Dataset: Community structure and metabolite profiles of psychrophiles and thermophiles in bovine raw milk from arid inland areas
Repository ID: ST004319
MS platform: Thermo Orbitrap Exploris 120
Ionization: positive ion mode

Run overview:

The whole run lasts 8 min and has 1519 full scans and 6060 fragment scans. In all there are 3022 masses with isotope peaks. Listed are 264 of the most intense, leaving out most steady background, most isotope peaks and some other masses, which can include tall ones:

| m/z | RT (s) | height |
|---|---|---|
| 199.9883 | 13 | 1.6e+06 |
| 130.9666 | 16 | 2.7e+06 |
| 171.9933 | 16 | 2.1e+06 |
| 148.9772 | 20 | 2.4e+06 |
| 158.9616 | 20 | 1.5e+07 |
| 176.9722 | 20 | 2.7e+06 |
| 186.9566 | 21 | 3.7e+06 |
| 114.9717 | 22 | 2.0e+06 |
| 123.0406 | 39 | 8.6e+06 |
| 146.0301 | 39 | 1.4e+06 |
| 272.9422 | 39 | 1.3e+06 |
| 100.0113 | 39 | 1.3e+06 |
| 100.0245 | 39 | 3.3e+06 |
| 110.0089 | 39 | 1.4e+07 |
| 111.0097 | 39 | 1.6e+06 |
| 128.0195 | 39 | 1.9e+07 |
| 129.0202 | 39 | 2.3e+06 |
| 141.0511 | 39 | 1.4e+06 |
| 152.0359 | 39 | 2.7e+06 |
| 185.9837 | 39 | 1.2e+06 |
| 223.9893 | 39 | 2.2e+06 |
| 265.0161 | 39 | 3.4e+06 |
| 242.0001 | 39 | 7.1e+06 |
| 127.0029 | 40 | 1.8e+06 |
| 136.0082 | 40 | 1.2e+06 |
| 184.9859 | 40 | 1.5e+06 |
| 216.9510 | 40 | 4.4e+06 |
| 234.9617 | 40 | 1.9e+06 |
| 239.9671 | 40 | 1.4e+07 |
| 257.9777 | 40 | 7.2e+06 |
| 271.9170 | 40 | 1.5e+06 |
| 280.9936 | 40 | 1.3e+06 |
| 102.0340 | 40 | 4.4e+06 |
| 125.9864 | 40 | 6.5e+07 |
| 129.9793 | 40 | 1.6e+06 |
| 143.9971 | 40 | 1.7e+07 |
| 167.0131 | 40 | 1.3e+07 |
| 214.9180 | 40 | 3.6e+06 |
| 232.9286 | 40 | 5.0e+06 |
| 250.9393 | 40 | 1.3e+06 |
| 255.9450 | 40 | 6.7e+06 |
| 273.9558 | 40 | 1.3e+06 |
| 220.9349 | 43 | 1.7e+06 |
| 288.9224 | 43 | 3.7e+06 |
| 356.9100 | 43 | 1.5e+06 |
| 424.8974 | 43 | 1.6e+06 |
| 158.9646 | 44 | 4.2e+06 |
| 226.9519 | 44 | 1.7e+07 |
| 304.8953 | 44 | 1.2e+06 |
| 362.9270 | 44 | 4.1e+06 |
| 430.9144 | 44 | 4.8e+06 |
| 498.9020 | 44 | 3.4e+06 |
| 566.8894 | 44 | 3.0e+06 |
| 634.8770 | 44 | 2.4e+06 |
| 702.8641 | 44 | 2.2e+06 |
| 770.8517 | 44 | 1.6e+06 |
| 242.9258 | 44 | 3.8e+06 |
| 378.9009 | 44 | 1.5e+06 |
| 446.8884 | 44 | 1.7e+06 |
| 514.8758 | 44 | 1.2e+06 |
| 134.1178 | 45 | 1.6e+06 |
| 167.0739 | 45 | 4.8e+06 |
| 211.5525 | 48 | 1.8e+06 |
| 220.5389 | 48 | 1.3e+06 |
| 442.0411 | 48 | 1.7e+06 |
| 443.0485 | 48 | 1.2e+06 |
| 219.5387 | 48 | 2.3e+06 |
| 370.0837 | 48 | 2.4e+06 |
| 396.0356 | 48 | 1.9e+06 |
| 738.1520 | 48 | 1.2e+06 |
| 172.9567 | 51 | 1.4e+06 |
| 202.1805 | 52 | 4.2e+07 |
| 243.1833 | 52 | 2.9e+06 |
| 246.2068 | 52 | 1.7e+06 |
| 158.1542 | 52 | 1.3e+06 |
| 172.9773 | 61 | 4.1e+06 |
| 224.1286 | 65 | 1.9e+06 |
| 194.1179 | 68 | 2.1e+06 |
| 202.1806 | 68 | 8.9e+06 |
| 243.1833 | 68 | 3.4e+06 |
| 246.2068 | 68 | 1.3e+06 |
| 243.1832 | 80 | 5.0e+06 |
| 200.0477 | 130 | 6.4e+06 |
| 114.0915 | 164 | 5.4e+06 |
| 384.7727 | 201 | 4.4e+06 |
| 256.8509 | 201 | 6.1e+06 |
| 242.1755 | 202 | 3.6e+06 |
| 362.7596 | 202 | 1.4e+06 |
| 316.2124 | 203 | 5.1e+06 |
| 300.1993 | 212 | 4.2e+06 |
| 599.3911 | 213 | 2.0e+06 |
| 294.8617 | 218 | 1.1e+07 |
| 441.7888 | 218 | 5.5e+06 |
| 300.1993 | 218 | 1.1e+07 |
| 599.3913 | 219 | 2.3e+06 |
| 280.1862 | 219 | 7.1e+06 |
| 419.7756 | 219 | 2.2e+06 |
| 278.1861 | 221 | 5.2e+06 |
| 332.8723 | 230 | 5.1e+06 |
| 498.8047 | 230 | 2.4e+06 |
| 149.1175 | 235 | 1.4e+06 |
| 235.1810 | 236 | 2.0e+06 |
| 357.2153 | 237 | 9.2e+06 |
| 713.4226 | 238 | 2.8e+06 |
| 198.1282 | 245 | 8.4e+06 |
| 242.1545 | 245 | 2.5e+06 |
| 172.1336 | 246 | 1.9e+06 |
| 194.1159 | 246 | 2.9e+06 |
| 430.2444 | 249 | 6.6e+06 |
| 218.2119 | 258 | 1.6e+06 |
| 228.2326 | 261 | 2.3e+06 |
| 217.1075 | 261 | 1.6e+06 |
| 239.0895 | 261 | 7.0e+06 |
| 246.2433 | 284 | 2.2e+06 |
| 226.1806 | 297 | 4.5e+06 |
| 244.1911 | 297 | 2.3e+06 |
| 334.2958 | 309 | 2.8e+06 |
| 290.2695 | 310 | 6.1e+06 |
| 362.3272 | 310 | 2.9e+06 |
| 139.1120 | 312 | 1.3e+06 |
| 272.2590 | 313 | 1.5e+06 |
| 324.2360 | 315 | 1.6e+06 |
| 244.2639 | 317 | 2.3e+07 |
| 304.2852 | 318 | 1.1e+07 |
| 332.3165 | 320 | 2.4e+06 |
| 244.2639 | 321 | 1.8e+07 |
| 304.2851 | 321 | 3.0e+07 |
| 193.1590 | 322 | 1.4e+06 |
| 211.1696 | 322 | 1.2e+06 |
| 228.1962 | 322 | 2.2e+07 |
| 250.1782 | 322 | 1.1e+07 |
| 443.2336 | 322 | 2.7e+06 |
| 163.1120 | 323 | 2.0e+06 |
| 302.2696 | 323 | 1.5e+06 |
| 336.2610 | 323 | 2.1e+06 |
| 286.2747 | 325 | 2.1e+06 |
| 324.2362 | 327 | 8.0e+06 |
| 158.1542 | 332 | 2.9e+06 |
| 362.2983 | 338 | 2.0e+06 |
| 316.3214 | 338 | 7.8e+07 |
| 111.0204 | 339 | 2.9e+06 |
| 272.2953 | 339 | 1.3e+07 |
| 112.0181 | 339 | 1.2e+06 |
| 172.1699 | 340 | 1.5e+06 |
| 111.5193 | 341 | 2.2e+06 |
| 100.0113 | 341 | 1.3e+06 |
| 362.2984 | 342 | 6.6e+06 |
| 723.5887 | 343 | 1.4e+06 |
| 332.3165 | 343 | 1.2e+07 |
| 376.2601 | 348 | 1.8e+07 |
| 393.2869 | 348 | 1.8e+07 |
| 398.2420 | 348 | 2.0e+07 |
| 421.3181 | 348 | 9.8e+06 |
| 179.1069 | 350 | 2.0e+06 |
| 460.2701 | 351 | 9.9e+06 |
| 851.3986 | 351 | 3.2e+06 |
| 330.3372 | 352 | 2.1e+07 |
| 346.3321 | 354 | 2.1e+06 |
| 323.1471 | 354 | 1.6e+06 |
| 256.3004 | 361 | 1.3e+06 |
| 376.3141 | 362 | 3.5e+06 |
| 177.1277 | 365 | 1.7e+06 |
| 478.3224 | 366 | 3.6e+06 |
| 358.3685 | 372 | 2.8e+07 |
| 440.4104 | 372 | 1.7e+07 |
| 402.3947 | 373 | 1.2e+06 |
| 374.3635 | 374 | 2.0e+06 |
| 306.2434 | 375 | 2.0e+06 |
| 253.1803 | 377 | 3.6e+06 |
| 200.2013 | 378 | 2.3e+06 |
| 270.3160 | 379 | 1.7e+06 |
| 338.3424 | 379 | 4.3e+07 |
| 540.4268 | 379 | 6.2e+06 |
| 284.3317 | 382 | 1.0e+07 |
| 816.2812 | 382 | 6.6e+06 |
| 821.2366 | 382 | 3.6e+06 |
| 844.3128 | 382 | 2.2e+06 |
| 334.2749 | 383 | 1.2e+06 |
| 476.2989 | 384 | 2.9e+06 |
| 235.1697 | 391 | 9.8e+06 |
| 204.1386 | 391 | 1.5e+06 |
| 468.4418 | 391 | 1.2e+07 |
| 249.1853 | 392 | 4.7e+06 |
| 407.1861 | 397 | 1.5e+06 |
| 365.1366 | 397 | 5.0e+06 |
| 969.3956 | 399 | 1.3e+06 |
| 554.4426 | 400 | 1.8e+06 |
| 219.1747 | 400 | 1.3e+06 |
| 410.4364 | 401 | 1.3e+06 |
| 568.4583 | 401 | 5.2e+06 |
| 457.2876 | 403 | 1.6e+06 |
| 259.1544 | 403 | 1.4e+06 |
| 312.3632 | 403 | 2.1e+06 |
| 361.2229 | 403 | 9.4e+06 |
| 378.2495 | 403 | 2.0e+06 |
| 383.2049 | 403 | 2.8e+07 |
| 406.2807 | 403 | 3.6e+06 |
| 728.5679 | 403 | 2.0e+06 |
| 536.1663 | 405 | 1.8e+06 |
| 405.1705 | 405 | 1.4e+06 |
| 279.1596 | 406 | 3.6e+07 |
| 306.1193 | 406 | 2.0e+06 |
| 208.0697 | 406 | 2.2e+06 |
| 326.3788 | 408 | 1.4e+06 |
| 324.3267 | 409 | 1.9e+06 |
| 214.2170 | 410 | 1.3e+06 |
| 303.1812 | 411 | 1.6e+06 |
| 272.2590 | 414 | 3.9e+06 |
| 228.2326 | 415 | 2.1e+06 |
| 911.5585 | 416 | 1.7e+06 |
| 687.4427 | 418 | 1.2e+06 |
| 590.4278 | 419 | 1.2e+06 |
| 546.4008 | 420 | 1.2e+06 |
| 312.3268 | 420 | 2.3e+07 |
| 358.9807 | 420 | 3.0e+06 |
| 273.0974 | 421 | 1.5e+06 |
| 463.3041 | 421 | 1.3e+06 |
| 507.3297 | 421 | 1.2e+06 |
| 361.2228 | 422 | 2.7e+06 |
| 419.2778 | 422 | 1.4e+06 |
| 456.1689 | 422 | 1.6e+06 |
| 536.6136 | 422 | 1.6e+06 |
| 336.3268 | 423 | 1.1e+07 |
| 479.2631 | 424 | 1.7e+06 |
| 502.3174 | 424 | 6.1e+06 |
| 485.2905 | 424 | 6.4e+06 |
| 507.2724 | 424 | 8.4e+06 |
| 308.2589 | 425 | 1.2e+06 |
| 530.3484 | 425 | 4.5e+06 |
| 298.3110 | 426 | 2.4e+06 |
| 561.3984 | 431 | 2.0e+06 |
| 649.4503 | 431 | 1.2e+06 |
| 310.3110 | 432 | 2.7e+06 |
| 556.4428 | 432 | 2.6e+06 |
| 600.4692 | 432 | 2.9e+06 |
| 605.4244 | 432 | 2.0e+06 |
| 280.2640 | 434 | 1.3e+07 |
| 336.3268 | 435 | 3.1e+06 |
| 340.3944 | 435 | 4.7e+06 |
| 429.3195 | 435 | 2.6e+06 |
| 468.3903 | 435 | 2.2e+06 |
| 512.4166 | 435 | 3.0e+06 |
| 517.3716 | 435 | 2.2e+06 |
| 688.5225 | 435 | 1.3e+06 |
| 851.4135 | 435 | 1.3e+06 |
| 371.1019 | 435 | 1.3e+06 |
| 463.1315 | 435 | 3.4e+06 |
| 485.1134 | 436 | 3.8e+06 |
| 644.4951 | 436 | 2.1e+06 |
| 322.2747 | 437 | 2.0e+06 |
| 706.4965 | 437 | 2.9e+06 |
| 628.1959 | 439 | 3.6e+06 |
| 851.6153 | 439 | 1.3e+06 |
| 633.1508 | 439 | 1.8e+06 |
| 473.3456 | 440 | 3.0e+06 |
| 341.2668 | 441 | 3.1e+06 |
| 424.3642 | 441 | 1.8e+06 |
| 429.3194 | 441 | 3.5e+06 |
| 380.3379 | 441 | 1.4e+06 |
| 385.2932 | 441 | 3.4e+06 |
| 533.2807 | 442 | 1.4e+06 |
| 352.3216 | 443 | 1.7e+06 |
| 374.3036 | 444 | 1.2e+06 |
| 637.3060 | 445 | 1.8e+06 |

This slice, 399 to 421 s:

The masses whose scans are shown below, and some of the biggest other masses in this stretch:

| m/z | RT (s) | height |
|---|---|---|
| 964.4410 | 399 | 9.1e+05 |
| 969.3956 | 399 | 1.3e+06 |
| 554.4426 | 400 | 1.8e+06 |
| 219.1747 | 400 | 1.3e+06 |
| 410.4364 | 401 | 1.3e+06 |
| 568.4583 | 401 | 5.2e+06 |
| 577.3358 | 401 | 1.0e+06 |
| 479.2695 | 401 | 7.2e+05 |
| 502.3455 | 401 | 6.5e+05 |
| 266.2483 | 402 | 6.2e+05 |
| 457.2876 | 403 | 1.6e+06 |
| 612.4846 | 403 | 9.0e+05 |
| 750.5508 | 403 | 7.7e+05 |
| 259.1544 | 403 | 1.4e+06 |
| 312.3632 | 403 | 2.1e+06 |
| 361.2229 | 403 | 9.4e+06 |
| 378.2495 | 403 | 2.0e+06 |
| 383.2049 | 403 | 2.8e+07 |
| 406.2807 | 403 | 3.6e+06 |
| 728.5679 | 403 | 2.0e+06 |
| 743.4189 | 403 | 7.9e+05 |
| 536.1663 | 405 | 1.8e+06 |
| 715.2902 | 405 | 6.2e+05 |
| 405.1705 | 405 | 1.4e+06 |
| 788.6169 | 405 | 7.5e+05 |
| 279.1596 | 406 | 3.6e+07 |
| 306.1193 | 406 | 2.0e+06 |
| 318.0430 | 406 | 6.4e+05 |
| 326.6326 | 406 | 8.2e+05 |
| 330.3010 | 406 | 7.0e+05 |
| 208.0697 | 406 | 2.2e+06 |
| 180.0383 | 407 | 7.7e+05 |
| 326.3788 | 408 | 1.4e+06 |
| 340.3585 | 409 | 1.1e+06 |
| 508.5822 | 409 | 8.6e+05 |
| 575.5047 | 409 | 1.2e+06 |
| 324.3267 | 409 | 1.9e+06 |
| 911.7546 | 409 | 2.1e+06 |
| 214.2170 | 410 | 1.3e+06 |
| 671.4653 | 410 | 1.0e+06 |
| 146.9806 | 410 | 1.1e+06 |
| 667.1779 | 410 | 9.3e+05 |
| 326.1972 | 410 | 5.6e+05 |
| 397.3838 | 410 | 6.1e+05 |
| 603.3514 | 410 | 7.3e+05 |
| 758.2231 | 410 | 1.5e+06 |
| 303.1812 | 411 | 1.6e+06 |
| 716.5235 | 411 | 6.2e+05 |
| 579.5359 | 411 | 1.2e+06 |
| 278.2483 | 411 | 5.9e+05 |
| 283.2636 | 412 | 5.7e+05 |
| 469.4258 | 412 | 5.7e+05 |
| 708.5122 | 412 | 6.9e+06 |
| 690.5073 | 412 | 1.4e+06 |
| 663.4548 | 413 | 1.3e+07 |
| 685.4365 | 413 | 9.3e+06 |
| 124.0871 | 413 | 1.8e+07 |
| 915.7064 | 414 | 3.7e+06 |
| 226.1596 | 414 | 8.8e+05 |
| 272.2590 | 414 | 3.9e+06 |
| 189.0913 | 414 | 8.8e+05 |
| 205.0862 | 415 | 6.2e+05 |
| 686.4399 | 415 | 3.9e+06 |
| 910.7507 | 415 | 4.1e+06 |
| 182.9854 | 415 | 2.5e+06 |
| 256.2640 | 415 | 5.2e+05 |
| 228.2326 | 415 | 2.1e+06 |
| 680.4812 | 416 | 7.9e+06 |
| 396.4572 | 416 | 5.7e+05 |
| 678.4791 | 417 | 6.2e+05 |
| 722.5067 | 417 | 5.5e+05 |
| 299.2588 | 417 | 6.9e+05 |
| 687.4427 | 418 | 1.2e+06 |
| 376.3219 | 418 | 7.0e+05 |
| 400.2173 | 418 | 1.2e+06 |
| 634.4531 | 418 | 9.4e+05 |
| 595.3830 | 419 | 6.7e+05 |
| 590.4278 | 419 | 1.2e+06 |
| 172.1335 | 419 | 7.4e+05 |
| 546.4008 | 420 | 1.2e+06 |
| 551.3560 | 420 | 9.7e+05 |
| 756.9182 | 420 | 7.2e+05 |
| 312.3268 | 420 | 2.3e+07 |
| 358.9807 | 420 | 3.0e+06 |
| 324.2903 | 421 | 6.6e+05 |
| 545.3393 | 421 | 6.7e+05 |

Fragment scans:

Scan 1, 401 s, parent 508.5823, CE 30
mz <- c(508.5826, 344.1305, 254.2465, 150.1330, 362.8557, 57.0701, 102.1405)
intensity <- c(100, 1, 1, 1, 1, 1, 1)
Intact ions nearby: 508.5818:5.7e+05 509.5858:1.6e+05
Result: Tentative composition C35H74N+. This scan alone may not settle the call.

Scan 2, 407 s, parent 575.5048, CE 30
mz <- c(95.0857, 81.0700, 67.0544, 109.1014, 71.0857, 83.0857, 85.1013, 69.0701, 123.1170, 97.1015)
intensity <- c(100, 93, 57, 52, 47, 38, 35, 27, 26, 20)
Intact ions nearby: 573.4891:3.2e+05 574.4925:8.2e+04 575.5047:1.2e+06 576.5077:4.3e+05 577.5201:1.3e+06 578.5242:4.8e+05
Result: Composition C37H67O4+; not identified further. Confidence 1.00.
Peak assignments: m/z 123.1170 C9H15+ | m/z 109.1014 C8H13+ | m/z 97.1015 C7H13+ | m/z 95.0857 C7H11+ | m/z 85.1013 C6H13+ | m/z 83.0857 C6H11+ | m/z 81.0700 C6H9+ | m/z 71.0857 C5H11+ | m/z 69.0701 C5H9+ | m/z 67.0544 C5H7+

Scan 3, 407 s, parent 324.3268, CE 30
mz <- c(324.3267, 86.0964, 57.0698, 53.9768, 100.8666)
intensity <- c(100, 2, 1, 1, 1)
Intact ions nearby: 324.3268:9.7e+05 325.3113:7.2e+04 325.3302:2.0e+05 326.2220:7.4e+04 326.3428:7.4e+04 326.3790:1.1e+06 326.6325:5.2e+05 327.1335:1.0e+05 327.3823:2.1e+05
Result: Composition C21H42NO+; not identified further. Confidence 0.97.
Candidates for C21H41NO [M+H]+, with the chance of each: 1-piperidin-1-ylhexadecan-1-one, CCCCCCCCCCCCCCCC(=O)N1CCCCC1: 0.47 | not listed: 0.53
Peak assignments: m/z 324.3267 C21H42NO+ precursor | m/z 86.0964 C5H12N+ | m/z 57.0698 C4H9+

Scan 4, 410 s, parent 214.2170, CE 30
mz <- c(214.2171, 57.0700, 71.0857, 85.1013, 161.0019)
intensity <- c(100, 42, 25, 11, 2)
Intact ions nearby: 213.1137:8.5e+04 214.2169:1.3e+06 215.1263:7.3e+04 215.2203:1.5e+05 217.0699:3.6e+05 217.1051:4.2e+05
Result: Composition C13H28NO+; not identified further. Confidence 1.00.
Peak assignments: m/z 214.2171 C13H28NO+ precursor | m/z 85.1013 C6H13+ | m/z 71.0857 C5H11+ | m/z 57.0700 C4H9+

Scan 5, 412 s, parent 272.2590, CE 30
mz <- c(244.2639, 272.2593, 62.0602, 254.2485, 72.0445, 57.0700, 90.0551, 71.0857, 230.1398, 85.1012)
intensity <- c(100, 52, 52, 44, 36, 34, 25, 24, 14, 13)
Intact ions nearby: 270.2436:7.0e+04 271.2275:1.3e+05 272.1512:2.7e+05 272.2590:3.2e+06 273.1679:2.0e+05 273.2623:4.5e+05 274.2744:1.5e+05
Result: Fragments are those of a N-acylethanolamine. Mass fits NAE 14:0, C16H33NO2, as [M+H]+.
Peak assignments: m/z 272.2593 C16H34NO2+ precursor | m/z 254.2485 C16H32NO+ (H2O lost) | m/z 244.2639 C15H34NO+ (CO lost) | m/z 90.0551 C3H8NO2+ | m/z 85.1012 C6H13+ | m/z 72.0445 C3H6NO+ | m/z 71.0857 C5H11+ | m/z 62.0602 C2H8NO+ | m/z 57.0700 C4H9+

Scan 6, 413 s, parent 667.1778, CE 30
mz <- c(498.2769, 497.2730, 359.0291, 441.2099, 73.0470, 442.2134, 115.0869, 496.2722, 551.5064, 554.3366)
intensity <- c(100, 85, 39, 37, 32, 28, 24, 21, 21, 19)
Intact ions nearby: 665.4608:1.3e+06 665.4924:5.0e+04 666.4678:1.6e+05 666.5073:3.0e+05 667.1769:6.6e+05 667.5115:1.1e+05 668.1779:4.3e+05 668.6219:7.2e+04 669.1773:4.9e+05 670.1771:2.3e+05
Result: By mass alone: 115.0869 C5H11N2O+. Formula: undetermined. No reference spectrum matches.

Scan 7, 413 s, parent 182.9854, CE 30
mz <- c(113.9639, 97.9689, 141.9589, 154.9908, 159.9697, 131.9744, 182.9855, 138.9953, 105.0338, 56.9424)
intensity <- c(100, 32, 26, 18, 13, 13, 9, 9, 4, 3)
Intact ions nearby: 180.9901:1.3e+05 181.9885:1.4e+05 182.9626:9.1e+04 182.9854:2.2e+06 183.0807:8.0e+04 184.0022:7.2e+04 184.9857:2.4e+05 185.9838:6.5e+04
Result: Likely inorganic or metal-containing ion. Confidence 0.80.

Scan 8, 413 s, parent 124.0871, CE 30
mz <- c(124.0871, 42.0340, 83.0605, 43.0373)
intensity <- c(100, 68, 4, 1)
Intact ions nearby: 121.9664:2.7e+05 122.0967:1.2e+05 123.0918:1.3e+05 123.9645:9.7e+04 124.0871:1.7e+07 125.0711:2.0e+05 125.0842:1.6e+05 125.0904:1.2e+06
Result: Likely formula C6H9N3 ([M+H]+, ion C6H10N3+). Confidence 0.92.
Candidates for C6H9N3 [M+H]+, with the chance of each: 2,4,6-trimethyl-1,3,5-triazine, Cc1nc(C)nc(C)n1: 0.43 | 3,3'-Iminobispropanenitrile, N#CCCNCCC#N: 0.10 | 2,5-dimethylpyrimidin-4-amine, Cc1ncc(C)c(N)n1: 0.03 | not listed: 0.44
Peak assignments: m/z 124.0871 C6H10N3+ precursor | m/z 83.0605 C4H7N2+ (C2H3N lost) | m/z 42.0340 C2H4N+ (C4H6N2 lost)

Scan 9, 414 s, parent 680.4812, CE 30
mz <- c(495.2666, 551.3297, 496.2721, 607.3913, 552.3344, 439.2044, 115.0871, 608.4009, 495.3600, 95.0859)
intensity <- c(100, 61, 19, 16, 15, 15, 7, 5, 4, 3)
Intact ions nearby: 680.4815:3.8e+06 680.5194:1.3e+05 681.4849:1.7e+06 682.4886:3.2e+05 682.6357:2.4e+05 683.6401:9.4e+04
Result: Tentatively Tris(2,4-di-tert-butylphenyl)phosphate, CC(C)(C)c1ccc(OP(=O)(Oc2ccc(C(C)(C)C)cc2C(C)(C)C)Oc2ccc(C(C)(C)C)cc2C(C)(C)C)c(C(C)(C)C)c1 (C42H63O4P, [M+NH4]+). Confidence 0.61. Class: Organic phosphoric acids and derivatives.
Candidates for C42H63O4P [M+NH4]+, with the chance of each: Tris(2,4-di-tert-butylphenyl)phosphate, CC(C)(C)c1ccc(OP(=O)(Oc2ccc(C(C)(C)C)cc2C(C)(C)C)Oc2ccc(C(C)(C)C)cc2C(C)(C)C)c(C(C)(C)C)c1: 0.61 | not listed: 0.39
Peak assignments: m/z 607.3913 C38H56O4P+ (C4H11N lost) | m/z 551.3297 C34H48O4P+ | m/z 495.2666 C30H40O4P+ | m/z 439.2044 C26H32O4P+

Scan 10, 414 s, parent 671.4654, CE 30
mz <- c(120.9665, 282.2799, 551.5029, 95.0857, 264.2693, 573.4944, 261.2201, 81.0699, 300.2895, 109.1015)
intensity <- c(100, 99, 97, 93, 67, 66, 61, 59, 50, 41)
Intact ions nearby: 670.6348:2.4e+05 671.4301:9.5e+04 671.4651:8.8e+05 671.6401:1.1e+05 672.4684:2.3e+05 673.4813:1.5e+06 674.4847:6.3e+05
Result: Composition C37H68O8P+; not identified further. This scan alone may not settle the call. Confidence 0.96.
Peak assignments: m/z 551.5029 C35H67O4+ | m/z 109.1015 C8H13+ | m/z 95.0857 C7H11+ | m/z 81.0699 C6H9+

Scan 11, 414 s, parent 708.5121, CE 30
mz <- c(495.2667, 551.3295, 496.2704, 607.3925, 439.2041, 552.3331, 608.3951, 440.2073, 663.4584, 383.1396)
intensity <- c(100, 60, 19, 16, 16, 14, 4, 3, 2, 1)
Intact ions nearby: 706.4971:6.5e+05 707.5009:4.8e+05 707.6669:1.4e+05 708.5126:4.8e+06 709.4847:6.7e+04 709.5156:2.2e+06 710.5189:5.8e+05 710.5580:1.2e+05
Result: Ranked ion formulas (unconfirmed): C44H71NO4P+ 0.23. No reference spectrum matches.

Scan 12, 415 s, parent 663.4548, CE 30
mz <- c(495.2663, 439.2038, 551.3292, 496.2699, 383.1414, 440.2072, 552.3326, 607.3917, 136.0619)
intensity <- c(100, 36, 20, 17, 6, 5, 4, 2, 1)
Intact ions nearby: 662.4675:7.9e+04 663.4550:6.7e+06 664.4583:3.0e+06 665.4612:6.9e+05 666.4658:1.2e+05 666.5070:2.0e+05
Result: Likely Tris(2,4-di-tert-butylphenyl)phosphate, CC(C)(C)c1ccc(OP(=O)(Oc2ccc(C(C)(C)C)cc2C(C)(C)C)Oc2ccc(C(C)(C)C)cc2C(C)(C)C)c(C(C)(C)C)c1 (C42H63O4P, [M+H]+). Confidence 0.83.
Candidates for C42H63O4P [M+H]+, with the chance of each: Tris(2,4-di-tert-butylphenyl)phosphate, CC(C)(C)c1ccc(OP(=O)(Oc2ccc(C(C)(C)C)cc2C(C)(C)C)Oc2ccc(C(C)(C)C)cc2C(C)(C)C)c(C(C)(C)C)c1: 0.83 | not listed: 0.17
Peak assignments: m/z 551.3292 C34H48O4P+ | m/z 495.2663 C30H40O4P+ | m/z 439.2038 C26H32O4P+ | m/z 383.1414 C22H24O4P+

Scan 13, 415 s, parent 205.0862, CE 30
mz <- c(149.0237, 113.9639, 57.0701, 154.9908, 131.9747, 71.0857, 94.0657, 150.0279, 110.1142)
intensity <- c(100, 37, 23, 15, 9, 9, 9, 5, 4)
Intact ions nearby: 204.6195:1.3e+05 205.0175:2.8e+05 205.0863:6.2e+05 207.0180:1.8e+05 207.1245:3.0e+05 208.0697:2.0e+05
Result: Likely Monobutyl phthalate, CCCCOC(=O)c1ccccc1C(=O)O (C12H14O4, [M+H-H2O]+). Confidence 0.72.
Candidates for C12H14O4 [M+H-H2O]+, with the chance of each: Monobutyl phthalate, CCCCOC(=O)c1ccccc1C(=O)O: 0.72 | not listed: 0.28
Peak assignments: m/z 149.0237 C8H5O3+ (*C(=O)c1ccccc1C(=O)O) | m/z 57.0701 C4H9+ (*CCCC)

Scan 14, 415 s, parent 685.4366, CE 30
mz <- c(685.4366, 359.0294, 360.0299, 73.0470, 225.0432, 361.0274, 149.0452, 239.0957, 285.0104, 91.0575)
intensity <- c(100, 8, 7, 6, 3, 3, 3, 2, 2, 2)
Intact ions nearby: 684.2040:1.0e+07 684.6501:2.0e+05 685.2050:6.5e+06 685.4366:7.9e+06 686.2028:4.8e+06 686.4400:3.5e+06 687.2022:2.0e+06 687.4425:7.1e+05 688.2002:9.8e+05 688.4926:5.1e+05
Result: Likely siloxane background ion. Confidence 0.95. The spectrum may be mixed.

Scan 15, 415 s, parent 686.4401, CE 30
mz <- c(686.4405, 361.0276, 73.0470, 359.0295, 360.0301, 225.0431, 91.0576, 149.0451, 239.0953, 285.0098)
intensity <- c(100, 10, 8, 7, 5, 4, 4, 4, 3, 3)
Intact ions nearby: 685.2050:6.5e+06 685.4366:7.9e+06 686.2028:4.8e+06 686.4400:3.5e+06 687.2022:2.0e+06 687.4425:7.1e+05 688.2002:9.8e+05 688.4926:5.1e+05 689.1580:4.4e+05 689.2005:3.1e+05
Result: Likely siloxane background ion. Confidence 0.95. The spectrum may be mixed.

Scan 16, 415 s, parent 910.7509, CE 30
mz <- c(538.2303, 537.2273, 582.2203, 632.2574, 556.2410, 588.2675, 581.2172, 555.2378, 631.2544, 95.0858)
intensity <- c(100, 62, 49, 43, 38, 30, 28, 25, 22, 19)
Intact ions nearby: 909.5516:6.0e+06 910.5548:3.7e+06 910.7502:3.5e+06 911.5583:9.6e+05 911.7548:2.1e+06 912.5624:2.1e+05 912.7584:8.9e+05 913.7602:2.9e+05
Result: Composition C57H100NO7+; not identified further. Much of the strong signal is not assigned to this ion. The spectrum may be mixed.

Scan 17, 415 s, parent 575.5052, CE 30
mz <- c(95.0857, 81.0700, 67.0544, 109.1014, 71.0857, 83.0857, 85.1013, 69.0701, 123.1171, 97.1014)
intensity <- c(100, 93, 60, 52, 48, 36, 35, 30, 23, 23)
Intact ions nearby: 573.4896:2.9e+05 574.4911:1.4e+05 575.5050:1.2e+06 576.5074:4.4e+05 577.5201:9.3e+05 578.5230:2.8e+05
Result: Composition C37H67O4+; not identified further. Confidence 1.00. Class: Glycerolipids.
Peak assignments: m/z 123.1171 C9H15+ | m/z 109.1014 C8H13+ | m/z 97.1014 C7H13+ | m/z 95.0857 C7H11+ | m/z 85.1013 C6H13+ | m/z 83.0857 C6H11+ | m/z 81.0700 C6H9+ | m/z 71.0857 C5H11+ | m/z 69.0701 C5H9+ | m/z 67.0544 C5H7+

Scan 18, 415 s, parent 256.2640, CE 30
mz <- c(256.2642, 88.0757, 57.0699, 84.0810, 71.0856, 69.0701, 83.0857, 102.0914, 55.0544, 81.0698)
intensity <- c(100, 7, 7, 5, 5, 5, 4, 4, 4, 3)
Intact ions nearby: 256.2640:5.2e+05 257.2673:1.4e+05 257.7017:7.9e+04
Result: Composition C16H34NO+; not identified further. Confidence 1.00.
Peak assignments: m/z 256.2642 C16H34NO+ precursor | m/z 102.0914 C5H12NO+ | m/z 88.0757 C4H10NO+ | m/z 84.0810 C5H10N+ | m/z 83.0857 C6H11+ | m/z 81.0698 C6H9+ | m/z 71.0856 C5H11+ | m/z 69.0701 C5H9+ | m/z 57.0699 C4H9+ | m/z 55.0544 C4H7+

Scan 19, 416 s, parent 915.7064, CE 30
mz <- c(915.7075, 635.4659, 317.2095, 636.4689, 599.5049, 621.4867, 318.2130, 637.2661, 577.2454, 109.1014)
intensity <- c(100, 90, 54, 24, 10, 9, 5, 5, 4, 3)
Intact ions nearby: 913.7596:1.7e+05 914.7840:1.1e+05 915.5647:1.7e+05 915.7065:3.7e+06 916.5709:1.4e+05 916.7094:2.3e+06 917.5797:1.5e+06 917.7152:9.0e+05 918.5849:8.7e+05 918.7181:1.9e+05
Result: Tentative composition C57H96NaO7+. Confidence 0.68.
Peak assignments: m/z 915.7075 C57H96NaO7+ precursor | m/z 635.4659 C39H64NaO5+ | m/z 621.4867 C39H66NaO4+ | m/z 599.5049 C39H67O4+ | m/z 317.2095 C18H30NaO3+

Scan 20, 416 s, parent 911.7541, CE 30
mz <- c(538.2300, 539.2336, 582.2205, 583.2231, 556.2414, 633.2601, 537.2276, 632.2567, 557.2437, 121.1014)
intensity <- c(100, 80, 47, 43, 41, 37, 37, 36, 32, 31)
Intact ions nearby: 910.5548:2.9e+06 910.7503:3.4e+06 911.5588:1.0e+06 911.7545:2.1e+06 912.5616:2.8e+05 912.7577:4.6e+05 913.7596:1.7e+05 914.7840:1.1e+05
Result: Composition C57H100NO7+; not identified further. The selected precursor is its M+1 isotope peak.

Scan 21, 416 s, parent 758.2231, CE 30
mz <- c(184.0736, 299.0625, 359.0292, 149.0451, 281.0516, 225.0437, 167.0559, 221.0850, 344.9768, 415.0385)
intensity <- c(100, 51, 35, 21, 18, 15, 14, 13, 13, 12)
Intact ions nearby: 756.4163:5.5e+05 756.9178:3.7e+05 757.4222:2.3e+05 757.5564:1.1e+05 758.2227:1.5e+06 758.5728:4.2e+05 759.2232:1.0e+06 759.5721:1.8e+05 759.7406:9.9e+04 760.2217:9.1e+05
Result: By mass alone: 149.0451 C5H9O5+. Formula: undetermined. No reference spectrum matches.

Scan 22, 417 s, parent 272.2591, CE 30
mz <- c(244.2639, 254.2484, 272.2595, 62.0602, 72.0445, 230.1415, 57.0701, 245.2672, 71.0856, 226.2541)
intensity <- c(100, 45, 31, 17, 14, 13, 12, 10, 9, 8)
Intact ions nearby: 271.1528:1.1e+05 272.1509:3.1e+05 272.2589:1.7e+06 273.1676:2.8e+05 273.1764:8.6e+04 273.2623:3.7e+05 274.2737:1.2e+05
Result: Likely formula C16H33NO2 ([M+H]+, ion C16H34NO2+). Confidence 0.85.
Peak assignments: m/z 272.2595 C16H34NO2+ precursor | m/z 254.2484 C16H32NO+ (H2O lost) | m/z 244.2639 C15H34NO+ (CO lost) | m/z 226.2541 C15H32N+ (CH2O2 lost) | m/z 72.0445 C3H6NO+ | m/z 71.0856 C5H11+ | m/z 62.0602 C2H8NO+ | m/z 57.0701 C4H9+

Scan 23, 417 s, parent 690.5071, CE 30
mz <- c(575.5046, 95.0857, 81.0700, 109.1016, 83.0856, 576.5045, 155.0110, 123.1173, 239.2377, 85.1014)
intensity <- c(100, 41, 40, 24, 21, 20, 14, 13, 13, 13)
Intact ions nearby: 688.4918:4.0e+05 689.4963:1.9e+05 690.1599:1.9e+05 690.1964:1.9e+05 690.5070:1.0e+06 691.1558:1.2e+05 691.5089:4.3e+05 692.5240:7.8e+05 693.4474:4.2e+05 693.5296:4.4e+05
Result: Composition C37H73NO8P+; not identified further. Confidence 1.00. Class: Glycerophospholipids.
Peak assignments: m/z 239.2377 C16H31O+ | m/z 155.0110 C3H8O5P+ | m/z 123.1173 C9H15+ | m/z 109.1016 C8H13+ | m/z 95.0857 C7H11+ | m/z 85.1014 C6H13+ | m/z 83.0856 C6H11+ | m/z 81.0700 C6H9+

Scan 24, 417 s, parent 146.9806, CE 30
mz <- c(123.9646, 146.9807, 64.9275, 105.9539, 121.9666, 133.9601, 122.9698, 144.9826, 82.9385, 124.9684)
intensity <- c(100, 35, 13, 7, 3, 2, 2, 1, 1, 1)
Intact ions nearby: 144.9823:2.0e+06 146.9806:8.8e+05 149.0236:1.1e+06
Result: Likely magnesium adduct ion: MgC2H4N2O2Cl+. Confidence 0.69.

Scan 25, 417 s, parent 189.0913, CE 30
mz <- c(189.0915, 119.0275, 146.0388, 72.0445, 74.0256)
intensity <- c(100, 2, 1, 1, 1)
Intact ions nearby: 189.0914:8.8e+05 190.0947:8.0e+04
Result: Tentative composition C12H13O2+.

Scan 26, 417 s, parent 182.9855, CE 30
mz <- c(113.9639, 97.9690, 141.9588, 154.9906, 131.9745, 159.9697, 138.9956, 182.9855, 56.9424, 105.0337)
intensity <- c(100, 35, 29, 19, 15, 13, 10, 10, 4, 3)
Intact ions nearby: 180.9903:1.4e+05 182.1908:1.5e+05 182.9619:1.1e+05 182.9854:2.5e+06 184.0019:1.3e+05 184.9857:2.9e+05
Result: Likely inorganic or metal-containing ion. Confidence 0.80.

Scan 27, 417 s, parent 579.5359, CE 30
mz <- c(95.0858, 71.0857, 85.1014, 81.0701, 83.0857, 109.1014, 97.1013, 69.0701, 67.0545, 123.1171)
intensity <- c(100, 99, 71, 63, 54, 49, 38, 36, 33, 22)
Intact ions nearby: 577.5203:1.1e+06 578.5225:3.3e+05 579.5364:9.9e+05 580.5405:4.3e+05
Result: Likely formula C37H72O5 ([M+H-H2O]+, ion C37H71O4+). Confidence 0.84.
Peak assignments: m/z 123.1171 C9H15+ | m/z 109.1014 C8H13+ | m/z 97.1013 C7H13+ | m/z 95.0858 C7H11+ | m/z 85.1014 C6H13+ | m/z 83.0857 C6H11+ | m/z 81.0701 C6H9+ | m/z 71.0857 C5H11+ | m/z 69.0701 C5H9+ | m/z 67.0545 C5H7+

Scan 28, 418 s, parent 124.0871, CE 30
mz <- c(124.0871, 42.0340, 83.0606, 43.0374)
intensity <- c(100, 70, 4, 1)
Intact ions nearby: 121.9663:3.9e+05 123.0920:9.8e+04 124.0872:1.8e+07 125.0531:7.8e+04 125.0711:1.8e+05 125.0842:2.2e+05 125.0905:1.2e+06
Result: Likely formula C6H9N3 ([M+H]+, ion C6H10N3+). Confidence 0.92.
Candidates for C6H9N3 [M+H]+, with the chance of each: 2,4,6-trimethyl-1,3,5-triazine, Cc1nc(C)nc(C)n1: 0.43 | 3,3'-Iminobispropanenitrile, N#CCCNCCC#N: 0.10 | 2,5-dimethylpyrimidin-4-amine, Cc1ncc(C)c(N)n1: 0.03 | not listed: 0.44
Peak assignments: m/z 124.0871 C6H10N3+ precursor | m/z 83.0606 C4H7N2+ (C2H3N lost) | m/z 42.0340 C2H4N+ (C4H6N2 lost)

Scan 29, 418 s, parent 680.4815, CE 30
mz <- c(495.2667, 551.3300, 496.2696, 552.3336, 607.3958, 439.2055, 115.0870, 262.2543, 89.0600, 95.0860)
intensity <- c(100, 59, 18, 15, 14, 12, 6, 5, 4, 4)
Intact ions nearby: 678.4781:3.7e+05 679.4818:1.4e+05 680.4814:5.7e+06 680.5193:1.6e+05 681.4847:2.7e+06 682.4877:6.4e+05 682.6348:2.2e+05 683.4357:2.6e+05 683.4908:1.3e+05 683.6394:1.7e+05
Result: Tentatively Tris(2,4-di-tert-butylphenyl)phosphate, CC(C)(C)c1ccc(OP(=O)(Oc2ccc(C(C)(C)C)cc2C(C)(C)C)Oc2ccc(C(C)(C)C)cc2C(C)(C)C)c(C(C)(C)C)c1 or a related isomer (C42H63O4P, [M+NH4]+). Confidence 0.64.
Candidates for C42H63O4P [M+NH4]+, with the chance of each: Tris(2,4-di-tert-butylphenyl)phosphate, CC(C)(C)c1ccc(OP(=O)(Oc2ccc(C(C)(C)C)cc2C(C)(C)C)Oc2ccc(C(C)(C)C)cc2C(C)(C)C)c(C(C)(C)C)c1: 0.43 | tris(3,5-ditert-butylphenyl) phosphate, CC(C)(C)c1cc(OP(=O)(Oc2cc(C(C)(C)C)cc(C(C)(C)C)c2)Oc2cc(C(C)(C)C)cc(C(C)(C)C)c2)cc(C(C)(C)C)c1: 0.05 | not listed: 0.52
Peak assignments: m/z 551.3300 C34H48O4P+ | m/z 495.2667 C30H40O4P+ | m/z 262.2543 C18H32N+ | m/z 95.0860 C7H11+

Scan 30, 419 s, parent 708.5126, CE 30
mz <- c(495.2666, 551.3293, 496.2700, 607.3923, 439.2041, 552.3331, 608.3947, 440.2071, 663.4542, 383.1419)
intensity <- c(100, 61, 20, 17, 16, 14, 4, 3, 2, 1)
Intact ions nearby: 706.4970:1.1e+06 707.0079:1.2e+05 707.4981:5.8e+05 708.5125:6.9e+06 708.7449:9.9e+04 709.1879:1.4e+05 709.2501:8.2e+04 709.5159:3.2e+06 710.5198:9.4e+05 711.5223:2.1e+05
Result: Ranked ion formulas (unconfirmed): C44H71NO4P+ 0.37. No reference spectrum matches.

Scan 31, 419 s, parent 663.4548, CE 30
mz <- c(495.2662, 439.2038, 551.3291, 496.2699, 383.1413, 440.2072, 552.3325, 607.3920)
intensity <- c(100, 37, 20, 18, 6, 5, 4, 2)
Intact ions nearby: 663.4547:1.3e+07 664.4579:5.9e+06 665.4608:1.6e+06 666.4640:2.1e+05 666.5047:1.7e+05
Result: Likely Tris(2,4-di-tert-butylphenyl)phosphate, CC(C)(C)c1ccc(OP(=O)(Oc2ccc(C(C)(C)C)cc2C(C)(C)C)Oc2ccc(C(C)(C)C)cc2C(C)(C)C)c(C(C)(C)C)c1 (C42H63O4P, [M+H]+). Confidence 0.83.
Candidates for C42H63O4P [M+H]+, with the chance of each: Tris(2,4-di-tert-butylphenyl)phosphate, CC(C)(C)c1ccc(OP(=O)(Oc2ccc(C(C)(C)C)cc2C(C)(C)C)Oc2ccc(C(C)(C)C)cc2C(C)(C)C)c(C(C)(C)C)c1: 0.83 | not listed: 0.17
Peak assignments: m/z 551.3291 C34H48O4P+ | m/z 495.2662 C30H40O4P+ | m/z 439.2038 C26H32O4P+ | m/z 383.1413 C22H24O4P+

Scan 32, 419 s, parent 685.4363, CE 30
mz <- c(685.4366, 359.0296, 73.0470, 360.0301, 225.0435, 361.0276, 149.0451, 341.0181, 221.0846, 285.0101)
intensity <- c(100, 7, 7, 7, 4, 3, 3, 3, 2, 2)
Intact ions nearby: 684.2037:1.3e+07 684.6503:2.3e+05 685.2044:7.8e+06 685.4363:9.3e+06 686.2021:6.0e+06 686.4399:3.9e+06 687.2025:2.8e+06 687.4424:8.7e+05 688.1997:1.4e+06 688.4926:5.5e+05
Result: Likely siloxane background ion. Confidence 0.95. The spectrum may be mixed.

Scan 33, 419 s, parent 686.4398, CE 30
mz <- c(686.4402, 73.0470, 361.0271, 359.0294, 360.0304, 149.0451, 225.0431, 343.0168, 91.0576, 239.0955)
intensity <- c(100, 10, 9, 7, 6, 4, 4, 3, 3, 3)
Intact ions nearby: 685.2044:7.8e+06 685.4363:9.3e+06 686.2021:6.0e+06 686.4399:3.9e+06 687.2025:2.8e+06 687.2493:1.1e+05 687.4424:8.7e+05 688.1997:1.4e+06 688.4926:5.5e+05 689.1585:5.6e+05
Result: Likely siloxane background ion. Confidence 0.95. The spectrum may be mixed.

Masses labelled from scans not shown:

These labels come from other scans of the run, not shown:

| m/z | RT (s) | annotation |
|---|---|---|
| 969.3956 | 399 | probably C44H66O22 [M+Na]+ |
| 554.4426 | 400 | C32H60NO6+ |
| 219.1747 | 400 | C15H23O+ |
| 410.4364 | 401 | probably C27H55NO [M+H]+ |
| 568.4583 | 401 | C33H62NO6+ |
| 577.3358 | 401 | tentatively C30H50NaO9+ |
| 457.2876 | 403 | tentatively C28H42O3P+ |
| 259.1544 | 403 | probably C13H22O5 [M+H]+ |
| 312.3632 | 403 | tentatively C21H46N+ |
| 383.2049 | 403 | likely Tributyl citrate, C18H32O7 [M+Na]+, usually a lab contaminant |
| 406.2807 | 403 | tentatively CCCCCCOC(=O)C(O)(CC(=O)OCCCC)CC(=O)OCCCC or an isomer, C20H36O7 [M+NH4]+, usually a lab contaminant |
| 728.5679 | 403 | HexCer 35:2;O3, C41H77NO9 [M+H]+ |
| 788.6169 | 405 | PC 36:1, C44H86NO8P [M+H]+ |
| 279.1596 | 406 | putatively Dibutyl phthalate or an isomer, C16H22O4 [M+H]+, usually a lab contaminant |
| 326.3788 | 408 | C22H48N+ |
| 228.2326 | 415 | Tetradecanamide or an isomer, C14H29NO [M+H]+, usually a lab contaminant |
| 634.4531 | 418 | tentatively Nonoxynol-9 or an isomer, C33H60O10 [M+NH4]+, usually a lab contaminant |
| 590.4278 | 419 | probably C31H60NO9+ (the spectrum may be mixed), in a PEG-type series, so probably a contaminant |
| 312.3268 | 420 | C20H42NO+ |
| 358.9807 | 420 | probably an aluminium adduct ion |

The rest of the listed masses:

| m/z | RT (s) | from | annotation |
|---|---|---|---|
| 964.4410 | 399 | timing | probably [M+NH4]+ of the molecule that gives 969.3956 (C44H66O22) |
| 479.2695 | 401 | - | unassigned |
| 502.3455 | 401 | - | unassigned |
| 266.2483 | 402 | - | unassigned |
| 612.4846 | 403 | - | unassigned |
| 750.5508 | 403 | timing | probably [M+Na]+ of the molecule that gives 728.5679 (HexCer 35:2;O3) |
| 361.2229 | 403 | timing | probably [M+H]+ of the molecule that gives 383.2049 (likely Tributyl citrate), usually a lab contaminant |
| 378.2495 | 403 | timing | probably [M+NH4]+ of the molecule that gives 383.2049 (likely Tributyl citrate), usually a lab contaminant |
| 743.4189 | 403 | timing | probably [2M+Na]+ of the molecule that gives 383.2049 (likely Tributyl citrate), usually a lab contaminant |
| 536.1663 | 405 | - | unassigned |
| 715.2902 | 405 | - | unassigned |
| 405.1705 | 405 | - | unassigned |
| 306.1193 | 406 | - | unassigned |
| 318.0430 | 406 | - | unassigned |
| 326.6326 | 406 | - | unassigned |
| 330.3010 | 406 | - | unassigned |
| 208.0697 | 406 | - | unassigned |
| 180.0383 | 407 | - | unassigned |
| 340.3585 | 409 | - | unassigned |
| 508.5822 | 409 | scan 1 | tentatively C35H74N+ |
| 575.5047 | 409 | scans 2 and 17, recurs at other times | C37H67O4+ (perhaps background, or a peak's tail) |
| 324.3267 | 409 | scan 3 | C21H42NO+ |
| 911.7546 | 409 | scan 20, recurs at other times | perhaps an isotope peak of C57H100NO7+ (perhaps background, or a peak's tail) |
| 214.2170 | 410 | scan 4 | C13H28NO+ |
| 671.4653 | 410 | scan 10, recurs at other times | probably C37H68O8P+ (perhaps background, or a peak's tail) |
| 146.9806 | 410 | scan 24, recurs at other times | probably a magnesium adduct ion (perhaps background, or a peak's tail) |
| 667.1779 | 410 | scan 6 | unassigned |
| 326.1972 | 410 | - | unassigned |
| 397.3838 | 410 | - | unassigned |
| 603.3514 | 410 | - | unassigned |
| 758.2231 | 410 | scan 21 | unassigned |
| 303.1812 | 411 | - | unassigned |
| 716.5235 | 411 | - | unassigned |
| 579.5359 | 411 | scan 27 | probably C37H72O5 [M+H-H2O]+ |
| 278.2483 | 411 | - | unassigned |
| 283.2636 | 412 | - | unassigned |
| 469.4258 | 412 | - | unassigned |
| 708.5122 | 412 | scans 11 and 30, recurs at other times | unassigned (perhaps background, or a peak's tail) |
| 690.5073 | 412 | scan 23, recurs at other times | C37H73NO8P+ (perhaps background, or a peak's tail) |
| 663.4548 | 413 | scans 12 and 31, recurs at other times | likely Tris(2,4-di-tert-butylphenyl)phosphate, C42H63O4P [M+H]+, usually a lab contaminant (perhaps background, or a peak's tail) |
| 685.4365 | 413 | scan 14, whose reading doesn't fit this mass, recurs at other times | unassigned (perhaps background, or a peak's tail) |
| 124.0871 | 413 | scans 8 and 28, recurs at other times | probably C6H9N3 [M+H]+ (perhaps background, or a peak's tail) |
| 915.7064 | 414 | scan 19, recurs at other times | tentatively C57H96NaO7+ (perhaps background, or a peak's tail) |
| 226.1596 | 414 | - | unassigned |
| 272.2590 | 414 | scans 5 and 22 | NAE 14:0, C16H33NO2 [M+H]+ |
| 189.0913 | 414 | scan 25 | tentatively C12H13O2+ |
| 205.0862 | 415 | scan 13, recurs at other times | likely Monobutyl phthalate, C12H14O4 [M+H-H2O]+, usually a lab contaminant (perhaps background, or a peak's tail) |
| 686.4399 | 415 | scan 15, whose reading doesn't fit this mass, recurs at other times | unassigned (perhaps background, or a peak's tail) |
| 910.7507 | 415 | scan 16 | probably C57H100NO7+ (the spectrum may be mixed) |
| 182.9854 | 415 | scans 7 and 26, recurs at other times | probably an inorganic or metal-containing ion (perhaps background, or a peak's tail) |
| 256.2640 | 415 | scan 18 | C16H34NO+ |
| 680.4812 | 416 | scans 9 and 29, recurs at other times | tentatively Tris(2,4-di-tert-butylphenyl)phosphate, C42H63O4P [M+NH4]+, usually a lab contaminant (perhaps background, or a peak's tail) |
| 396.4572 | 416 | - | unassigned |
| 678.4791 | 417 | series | likely a PEG-type polymer or detergent, one of a series with steps of C2H4O |
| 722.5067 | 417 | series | likely a PEG-type polymer or detergent, one of a series with steps of C2H4O |
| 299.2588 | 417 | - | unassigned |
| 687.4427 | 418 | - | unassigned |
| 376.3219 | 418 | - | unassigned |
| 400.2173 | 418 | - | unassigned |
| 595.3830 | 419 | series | likely a PEG-type polymer or detergent, one of a series with steps of C2H4O |
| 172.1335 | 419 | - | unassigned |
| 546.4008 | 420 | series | likely a PEG-type polymer or detergent, one of a series with steps of C2H4O |
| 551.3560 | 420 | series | likely a PEG-type polymer or detergent, one of a series with steps of C2H4O |
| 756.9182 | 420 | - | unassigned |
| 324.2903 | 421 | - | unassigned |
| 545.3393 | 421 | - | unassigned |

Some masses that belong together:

- At 399 s, 2 masses probably come from one molecule, C44H66O22: 969.3956 [M+Na]+ and 964.4410 [M+NH4]+.
- At 403 s, 4 masses probably come from one molecule, likely Tributyl citrate (C18H32O7), usually a lab contaminant: 383.2049 [M+Na]+, 361.2229 [M+H]+, 378.2495 [M+NH4]+ and 743.4189 [2M+Na]+.
- At 403 s, 2 masses probably come from one molecule, HexCer 35:2;O3 (C41H77NO9): 728.5679 [M+H]+ and 750.5508 [M+Na]+.